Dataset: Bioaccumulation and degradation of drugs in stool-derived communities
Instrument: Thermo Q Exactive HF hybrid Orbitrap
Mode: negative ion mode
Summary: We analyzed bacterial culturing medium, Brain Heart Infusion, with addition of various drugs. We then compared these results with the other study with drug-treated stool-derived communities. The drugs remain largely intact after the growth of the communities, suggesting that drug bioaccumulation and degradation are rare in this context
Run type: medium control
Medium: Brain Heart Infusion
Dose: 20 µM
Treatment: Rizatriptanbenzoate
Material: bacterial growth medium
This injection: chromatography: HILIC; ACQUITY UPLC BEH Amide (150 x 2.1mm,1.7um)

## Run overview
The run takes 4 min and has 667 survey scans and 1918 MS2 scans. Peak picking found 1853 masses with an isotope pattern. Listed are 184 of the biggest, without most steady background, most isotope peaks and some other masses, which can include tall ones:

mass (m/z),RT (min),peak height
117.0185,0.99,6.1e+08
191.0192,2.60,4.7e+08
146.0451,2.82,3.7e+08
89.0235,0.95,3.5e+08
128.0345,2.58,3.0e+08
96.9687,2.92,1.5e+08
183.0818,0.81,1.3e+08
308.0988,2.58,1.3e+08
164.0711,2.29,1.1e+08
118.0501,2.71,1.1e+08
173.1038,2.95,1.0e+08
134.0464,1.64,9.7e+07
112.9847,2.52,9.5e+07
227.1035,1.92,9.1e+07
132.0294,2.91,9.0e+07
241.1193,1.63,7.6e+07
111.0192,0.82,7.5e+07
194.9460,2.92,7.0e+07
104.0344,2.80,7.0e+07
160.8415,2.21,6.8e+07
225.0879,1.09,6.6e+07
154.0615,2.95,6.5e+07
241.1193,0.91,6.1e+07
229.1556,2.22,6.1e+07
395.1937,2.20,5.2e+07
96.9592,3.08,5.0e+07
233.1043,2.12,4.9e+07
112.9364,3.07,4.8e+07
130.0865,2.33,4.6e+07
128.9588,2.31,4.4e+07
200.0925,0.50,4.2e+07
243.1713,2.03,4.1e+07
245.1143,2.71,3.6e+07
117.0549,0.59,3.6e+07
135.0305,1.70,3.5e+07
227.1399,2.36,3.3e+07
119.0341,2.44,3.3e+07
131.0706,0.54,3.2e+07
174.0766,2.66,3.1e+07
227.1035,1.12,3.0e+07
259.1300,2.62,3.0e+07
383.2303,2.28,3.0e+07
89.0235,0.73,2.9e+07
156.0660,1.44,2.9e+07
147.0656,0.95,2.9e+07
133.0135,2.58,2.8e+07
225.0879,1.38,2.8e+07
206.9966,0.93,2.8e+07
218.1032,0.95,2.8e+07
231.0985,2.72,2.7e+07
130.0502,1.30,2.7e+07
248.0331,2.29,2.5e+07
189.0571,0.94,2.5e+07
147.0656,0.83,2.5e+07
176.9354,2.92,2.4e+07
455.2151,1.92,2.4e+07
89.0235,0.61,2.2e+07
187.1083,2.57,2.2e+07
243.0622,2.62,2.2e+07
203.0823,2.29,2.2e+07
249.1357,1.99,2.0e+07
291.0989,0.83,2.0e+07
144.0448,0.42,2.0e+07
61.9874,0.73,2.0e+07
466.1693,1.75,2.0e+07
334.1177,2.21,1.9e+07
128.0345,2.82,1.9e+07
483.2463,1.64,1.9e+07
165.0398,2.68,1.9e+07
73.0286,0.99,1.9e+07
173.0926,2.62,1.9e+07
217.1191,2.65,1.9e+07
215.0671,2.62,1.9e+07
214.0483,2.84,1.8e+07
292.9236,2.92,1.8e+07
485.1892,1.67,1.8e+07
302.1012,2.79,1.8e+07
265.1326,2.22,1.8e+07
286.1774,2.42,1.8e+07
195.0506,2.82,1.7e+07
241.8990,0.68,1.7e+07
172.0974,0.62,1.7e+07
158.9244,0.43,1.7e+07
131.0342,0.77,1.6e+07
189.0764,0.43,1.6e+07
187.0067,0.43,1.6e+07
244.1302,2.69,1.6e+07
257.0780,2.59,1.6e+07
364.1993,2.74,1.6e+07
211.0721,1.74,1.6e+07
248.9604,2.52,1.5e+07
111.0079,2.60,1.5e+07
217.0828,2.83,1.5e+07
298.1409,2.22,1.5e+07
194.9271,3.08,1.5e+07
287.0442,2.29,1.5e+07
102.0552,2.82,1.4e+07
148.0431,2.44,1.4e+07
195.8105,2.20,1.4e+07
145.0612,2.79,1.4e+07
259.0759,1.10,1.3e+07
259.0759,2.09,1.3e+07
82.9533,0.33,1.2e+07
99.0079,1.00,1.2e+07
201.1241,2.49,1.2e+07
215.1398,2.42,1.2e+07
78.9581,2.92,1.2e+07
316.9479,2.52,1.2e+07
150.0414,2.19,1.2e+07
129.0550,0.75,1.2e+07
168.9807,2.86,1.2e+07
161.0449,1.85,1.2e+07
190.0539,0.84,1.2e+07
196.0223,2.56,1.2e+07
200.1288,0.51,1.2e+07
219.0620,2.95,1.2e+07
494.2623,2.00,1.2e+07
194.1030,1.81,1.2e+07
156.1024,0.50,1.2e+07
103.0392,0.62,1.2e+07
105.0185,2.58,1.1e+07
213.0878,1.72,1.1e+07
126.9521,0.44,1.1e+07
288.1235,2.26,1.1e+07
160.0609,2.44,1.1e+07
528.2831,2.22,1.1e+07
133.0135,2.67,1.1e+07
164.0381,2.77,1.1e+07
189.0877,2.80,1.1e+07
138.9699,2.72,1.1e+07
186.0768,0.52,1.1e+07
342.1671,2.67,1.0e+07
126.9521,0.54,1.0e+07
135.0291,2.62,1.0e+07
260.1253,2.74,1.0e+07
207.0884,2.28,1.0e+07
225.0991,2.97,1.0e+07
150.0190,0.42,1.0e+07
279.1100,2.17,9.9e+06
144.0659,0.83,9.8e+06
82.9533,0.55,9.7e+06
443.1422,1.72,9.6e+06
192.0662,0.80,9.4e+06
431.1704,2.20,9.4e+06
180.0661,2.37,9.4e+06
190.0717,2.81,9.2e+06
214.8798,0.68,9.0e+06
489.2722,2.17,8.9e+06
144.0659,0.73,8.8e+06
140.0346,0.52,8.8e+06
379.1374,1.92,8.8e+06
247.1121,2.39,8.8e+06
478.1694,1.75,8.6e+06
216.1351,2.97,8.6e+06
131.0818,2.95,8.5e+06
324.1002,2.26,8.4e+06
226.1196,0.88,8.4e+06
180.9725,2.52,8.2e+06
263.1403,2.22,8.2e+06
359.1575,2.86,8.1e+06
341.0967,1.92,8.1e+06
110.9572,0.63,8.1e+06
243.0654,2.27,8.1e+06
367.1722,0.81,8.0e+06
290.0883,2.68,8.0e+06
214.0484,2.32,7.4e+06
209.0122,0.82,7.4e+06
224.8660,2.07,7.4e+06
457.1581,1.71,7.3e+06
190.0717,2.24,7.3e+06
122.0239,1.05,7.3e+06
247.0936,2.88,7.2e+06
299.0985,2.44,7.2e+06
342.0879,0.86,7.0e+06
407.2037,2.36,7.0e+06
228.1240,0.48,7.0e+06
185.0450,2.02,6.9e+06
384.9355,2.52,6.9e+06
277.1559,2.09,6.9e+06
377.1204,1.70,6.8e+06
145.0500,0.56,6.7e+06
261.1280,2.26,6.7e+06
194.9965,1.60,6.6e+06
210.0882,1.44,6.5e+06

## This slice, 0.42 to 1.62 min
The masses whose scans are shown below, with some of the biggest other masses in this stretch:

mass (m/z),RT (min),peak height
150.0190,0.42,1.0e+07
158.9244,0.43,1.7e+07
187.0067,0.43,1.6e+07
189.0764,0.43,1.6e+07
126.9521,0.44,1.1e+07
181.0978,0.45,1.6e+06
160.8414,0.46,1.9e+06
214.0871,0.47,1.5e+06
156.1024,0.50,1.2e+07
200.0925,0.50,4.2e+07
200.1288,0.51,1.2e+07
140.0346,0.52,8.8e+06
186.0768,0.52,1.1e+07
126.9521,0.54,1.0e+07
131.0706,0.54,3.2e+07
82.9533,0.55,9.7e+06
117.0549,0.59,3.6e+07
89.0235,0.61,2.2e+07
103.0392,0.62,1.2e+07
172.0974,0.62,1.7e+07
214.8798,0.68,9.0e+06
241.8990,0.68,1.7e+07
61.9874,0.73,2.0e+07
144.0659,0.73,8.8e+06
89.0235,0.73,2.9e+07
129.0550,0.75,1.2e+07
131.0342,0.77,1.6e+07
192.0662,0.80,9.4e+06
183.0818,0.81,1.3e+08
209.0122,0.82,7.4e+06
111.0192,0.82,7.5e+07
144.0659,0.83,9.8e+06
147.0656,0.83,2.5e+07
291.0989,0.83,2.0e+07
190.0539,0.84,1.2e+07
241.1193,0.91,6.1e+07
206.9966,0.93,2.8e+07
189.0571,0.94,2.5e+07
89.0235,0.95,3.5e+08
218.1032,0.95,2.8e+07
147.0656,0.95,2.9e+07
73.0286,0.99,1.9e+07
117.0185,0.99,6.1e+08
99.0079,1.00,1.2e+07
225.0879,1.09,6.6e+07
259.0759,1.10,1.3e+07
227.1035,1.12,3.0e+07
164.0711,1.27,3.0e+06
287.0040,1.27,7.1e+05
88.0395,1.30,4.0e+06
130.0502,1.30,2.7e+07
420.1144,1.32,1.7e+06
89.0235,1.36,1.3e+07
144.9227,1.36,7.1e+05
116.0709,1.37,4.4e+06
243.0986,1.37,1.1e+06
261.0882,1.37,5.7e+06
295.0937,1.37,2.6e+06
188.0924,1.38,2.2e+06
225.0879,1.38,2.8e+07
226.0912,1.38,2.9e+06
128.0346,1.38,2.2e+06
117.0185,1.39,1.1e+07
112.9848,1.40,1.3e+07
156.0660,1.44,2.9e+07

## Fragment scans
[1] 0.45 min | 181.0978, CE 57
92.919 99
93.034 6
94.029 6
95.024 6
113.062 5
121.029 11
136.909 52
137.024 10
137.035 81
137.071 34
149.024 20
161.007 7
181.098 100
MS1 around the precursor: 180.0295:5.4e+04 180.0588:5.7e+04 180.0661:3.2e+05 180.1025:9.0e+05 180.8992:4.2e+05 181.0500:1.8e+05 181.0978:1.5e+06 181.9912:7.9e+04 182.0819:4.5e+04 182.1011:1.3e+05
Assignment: Likely formula C9H14N2O2 ([M-H]-, ion C9H13N2O2-).

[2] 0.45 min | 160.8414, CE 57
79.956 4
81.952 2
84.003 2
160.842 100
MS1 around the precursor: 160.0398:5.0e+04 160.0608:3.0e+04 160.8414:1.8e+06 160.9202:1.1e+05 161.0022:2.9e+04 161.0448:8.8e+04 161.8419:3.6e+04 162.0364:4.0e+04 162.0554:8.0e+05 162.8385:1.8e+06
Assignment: Likely inorganic or metal-containing ion.

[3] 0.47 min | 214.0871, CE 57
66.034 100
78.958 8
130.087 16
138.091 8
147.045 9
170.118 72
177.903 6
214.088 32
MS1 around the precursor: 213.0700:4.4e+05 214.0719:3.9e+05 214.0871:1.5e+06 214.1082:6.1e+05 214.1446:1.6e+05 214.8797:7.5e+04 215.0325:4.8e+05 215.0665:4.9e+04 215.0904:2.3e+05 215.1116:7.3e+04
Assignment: [M-H]- of C13H13NO2, probably 3-phenyl-2-pyrrolylpropanoic acid, O=C(O)C(Cc1ccccc1)n1cccc1.
Candidates for C13H13NO2 [M-H]-, with the chance of each: 3-phenyl-2-pyrrolylpropanoic acid, O=C(O)C(Cc1ccccc1)n1cccc1 (0.79); other (0.21)

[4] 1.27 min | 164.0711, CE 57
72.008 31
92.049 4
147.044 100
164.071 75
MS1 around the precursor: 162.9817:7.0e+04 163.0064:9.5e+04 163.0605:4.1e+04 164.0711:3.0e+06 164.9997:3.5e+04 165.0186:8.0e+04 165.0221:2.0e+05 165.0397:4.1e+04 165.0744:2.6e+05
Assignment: [M-H]- of C9H11NO2, probably Phenylalanine, NC(Cc1ccccc1)C(=O)O. Likely class: Carboxylic acids and derivatives.
Candidates for C9H11NO2 [M-H]-, with the chance of each: Phenylalanine, NC(Cc1ccccc1)C(=O)O (0.76); other (0.24)

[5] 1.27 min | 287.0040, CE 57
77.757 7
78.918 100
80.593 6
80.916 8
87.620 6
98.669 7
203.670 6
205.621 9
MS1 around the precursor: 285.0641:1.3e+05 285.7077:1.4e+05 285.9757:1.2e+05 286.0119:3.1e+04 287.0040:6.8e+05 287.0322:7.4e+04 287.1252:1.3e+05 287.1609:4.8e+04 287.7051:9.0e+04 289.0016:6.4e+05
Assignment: [M-H]- of C10H13BrN2O3; best candidate, uncertain: Propallylonal, C=C(Br)CC1(C(C)C)C(=O)NC(=O)NC1=O. This scan alone may not settle the call.
Candidates for C10H13BrN2O3 [M-H]-, with the chance of each: Propallylonal, C=C(Br)CC1(C(C)C)C(=O)NC(=O)NC1=O (0.61); other (0.39)

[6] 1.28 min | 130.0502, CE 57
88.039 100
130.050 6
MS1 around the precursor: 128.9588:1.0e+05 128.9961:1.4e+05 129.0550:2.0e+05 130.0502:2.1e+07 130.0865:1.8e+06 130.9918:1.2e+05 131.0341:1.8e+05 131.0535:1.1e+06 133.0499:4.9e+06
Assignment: Ion formula C5H8NO3-; adduct and structure open. This scan alone may not settle the call.
Candidates for C5H9NO3 [M-H]-, with the chance of each: N-acetylalanine, CC(=O)NC(C)C(=O)O (0.20); N-Acetyl-beta-alanine, CC(=O)NCCC(=O)O (0.03); other (0.77)

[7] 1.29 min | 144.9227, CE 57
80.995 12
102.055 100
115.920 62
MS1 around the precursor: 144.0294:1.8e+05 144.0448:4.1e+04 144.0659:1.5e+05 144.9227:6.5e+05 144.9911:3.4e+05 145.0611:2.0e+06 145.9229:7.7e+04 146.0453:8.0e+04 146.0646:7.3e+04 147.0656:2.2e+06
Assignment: Likely inorganic or metal-containing ion. This scan alone may not settle the call. The spectrum may be mixed.

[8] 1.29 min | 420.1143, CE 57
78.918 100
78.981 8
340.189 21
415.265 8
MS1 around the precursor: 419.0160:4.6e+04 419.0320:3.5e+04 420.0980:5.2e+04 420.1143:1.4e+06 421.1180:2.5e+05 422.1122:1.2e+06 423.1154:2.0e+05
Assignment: Best ion formula, uncertain: C17H23BrN7O-. This scan alone may not settle the call.

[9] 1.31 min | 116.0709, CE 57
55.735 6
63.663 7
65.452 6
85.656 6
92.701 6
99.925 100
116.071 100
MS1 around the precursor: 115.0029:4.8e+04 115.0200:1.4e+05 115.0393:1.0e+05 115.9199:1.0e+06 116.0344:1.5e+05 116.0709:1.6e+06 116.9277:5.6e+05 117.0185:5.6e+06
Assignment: Ion formula C5H10NO2-; adduct and structure open. This scan alone may not settle the call.

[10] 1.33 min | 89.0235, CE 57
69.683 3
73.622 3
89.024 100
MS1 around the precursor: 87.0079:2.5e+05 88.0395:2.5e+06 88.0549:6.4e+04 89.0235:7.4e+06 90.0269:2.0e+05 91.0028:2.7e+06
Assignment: Ion formula C3H5O3-; adduct and structure open. This scan alone may not settle the call.

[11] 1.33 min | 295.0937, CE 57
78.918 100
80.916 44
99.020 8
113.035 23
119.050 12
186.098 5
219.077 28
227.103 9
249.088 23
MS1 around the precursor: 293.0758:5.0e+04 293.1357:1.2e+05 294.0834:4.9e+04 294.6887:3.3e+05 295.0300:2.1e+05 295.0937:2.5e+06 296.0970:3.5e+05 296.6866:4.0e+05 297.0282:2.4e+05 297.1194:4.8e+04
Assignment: Best ion formula, uncertain: C13H15N2O6-.

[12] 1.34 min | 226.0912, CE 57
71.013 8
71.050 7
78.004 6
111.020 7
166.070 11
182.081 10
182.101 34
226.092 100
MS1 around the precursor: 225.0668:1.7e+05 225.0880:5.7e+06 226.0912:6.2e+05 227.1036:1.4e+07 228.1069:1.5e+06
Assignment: Best ion formula, uncertain: C7H16NO7-. This scan alone may not settle the call.

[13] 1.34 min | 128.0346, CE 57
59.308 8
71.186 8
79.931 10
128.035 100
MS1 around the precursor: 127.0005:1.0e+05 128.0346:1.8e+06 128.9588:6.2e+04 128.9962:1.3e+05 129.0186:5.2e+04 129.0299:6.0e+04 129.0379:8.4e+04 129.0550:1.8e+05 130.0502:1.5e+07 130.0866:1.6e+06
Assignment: Ion formula C5H6NO3-; adduct and structure open. This scan alone may not settle the call.

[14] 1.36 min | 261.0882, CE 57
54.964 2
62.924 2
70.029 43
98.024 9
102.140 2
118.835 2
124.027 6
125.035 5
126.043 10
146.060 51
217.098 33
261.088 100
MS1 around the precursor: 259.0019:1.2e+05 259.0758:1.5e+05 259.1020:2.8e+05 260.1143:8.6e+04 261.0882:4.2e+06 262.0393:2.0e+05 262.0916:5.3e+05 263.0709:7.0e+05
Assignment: [M-H]- of C13H14N2O4; a weak lead is O=C(O)CC1NC(=O)C(Cc2ccccc2)NC1=O or something close to it.

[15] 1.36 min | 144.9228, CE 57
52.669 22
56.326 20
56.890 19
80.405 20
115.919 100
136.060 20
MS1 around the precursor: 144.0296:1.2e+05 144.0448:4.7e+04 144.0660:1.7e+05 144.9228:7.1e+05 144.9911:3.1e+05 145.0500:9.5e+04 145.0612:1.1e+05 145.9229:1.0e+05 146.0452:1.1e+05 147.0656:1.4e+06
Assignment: Likely inorganic or metal-containing ion. This scan alone may not settle the call.

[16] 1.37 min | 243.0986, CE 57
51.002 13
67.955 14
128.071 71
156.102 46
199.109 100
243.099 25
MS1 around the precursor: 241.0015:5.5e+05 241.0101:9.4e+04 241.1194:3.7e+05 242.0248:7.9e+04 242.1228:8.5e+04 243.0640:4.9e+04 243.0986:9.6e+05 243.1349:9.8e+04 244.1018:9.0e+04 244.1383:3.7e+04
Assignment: Best ion formula, uncertain: C10H15N2O5-. Likely class: Carboxylic acids and derivatives.

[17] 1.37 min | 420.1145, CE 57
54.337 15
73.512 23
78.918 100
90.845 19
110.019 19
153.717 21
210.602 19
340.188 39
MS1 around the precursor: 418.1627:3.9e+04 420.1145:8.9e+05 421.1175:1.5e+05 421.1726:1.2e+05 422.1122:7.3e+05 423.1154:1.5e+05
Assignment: Best ion formula, uncertain: C17H23BrN7O-. This scan alone may not settle the call.

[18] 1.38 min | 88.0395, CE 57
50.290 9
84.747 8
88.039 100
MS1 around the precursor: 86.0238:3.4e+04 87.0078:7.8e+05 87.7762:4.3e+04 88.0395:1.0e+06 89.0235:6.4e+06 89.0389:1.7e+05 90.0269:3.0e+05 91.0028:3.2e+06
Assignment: Elutes with scan 6, which has this ion among its fragments, so it may be a piece formed before the scan. Without that clue: Best ion formula, uncertain: C3H6NO2-. May be an in-source fragment.

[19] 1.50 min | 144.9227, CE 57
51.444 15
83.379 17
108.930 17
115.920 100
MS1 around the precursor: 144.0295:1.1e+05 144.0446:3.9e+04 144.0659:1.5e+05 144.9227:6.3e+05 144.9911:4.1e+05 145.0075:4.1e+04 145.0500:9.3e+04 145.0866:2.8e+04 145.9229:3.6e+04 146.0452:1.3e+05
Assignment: Likely inorganic or metal-containing ion. This scan alone may not settle the call.

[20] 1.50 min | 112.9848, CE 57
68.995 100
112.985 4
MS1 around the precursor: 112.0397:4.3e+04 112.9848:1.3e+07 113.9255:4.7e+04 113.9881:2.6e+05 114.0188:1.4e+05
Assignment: [M-H]- of C2HF3O2, probably Trifluoroacetic acid, O=C(O)C(F)(F)F. Likely class: Carboxylic acids and derivatives. This scan alone may not settle the call.
Candidates for C2HF3O2 [M-H]-, with the chance of each: Trifluoroacetic acid, O=C(O)C(F)(F)F (0.77); other (0.23)

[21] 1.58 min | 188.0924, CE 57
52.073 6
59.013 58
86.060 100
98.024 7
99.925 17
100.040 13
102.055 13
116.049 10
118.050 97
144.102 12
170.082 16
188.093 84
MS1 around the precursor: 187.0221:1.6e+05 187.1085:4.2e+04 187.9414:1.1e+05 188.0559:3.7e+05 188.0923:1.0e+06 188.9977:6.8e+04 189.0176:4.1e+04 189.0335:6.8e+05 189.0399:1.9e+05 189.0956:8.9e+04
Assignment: Likely formula C8H15NO4 ([M-H]-, ion C8H14NO4-).
Candidates for C8H15NO4 [M-H]-, with the chance of each: 2 -(Butylamido)-4-hydroxybutanoic acid, CCCC(=O)NC(CCO)C(=O)O (0.19); 4-hydroxy-2-(2-methylpropanoylamino)butanoic acid, CC(C)C(=O)NC(CCO)C(=O)O (in silico) (0.03); other (0.78)

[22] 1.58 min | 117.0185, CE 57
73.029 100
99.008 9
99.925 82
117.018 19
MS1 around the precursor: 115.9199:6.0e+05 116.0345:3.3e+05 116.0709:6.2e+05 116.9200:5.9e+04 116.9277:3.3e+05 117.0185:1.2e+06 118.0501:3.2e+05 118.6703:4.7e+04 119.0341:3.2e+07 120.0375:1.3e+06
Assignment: Ion formula C4H5O4-; adduct and structure open.

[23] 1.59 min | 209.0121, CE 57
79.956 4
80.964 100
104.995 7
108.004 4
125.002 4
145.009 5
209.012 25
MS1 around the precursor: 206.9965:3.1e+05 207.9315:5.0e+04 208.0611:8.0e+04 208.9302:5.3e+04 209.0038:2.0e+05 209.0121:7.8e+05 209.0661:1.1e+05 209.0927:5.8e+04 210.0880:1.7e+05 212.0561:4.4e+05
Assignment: Ion formula C6H9O6S-; adduct and structure open.

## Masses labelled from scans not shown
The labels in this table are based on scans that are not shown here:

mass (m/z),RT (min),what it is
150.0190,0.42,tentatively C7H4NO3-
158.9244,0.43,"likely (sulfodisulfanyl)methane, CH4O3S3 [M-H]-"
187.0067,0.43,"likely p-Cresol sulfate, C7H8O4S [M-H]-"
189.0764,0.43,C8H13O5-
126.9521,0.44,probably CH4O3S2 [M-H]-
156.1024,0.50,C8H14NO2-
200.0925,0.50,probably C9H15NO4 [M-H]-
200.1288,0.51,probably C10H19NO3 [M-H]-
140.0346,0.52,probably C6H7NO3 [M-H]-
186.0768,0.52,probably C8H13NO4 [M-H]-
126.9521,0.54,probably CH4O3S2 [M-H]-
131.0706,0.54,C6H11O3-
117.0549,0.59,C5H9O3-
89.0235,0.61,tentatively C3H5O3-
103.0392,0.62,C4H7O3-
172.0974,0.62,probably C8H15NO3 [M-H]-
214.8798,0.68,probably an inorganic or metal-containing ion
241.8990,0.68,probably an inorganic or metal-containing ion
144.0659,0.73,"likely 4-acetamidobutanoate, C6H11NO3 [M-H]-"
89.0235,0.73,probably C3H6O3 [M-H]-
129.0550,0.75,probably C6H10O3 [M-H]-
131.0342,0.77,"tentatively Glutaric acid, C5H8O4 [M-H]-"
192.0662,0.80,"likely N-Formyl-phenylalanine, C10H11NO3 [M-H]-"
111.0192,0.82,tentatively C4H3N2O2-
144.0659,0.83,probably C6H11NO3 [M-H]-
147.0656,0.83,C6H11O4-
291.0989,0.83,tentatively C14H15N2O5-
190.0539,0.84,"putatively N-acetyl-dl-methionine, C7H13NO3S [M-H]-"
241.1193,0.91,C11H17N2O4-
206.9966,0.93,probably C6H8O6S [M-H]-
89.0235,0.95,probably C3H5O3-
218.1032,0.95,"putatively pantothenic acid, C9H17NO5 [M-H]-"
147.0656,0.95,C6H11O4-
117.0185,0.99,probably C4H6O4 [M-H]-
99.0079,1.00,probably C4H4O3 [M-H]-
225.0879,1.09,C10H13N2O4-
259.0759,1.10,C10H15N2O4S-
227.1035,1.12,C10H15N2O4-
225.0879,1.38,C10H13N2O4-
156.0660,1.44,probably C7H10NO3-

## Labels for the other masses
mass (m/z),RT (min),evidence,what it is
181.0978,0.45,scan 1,probably C9H14N2O2 [M-H]-
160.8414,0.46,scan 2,probably an inorganic or metal-containing ion
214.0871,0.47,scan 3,"likely 3-phenyl-2-pyrrolylpropanoic acid, C13H13NO2 [M-H]-"
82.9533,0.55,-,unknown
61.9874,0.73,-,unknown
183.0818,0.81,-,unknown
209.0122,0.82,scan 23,C6H9O6S-
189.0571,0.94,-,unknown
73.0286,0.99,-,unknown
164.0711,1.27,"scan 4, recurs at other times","likely Phenylalanine, C9H11NO2 [M-H]- (perhaps background, or a peak's tail)"
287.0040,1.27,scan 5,"tentatively Propallylonal, C10H13BrN2O3 [M-H]-"
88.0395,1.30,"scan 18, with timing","C3H6NO2-, probably an in-source fragment of the molecule that gives 130.0502 (C5H8NO3-)"
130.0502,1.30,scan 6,probably C5H8NO3-
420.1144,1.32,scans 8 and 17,tentatively C17H23BrN7O-
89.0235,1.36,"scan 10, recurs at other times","probably C3H5O3- (perhaps background, or a peak's tail)"
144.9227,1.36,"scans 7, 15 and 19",probably an inorganic or metal-containing ion
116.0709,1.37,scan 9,probably C5H10NO2-
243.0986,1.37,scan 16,tentatively C10H15N2O5-
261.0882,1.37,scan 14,"tentatively O=C(O)CC1NC(=O)C(Cc2ccccc2)NC1=O or an isomer, C13H14N2O4 [M-H]-"
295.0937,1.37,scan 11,tentatively C13H15N2O6-
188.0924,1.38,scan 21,probably C8H15NO4 [M-H]-
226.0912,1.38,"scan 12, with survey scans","probably an isotope peak of 225.0879, and not the ion that its scan alone suggests"
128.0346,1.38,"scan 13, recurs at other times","probably C5H6NO3- (perhaps background, or a peak's tail)"
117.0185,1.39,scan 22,C4H5O4-
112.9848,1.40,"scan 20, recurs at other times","likely Trifluoroacetic acid, C2HF3O2 [M-H]-, usually a lab contaminant (perhaps background, or a peak's tail)"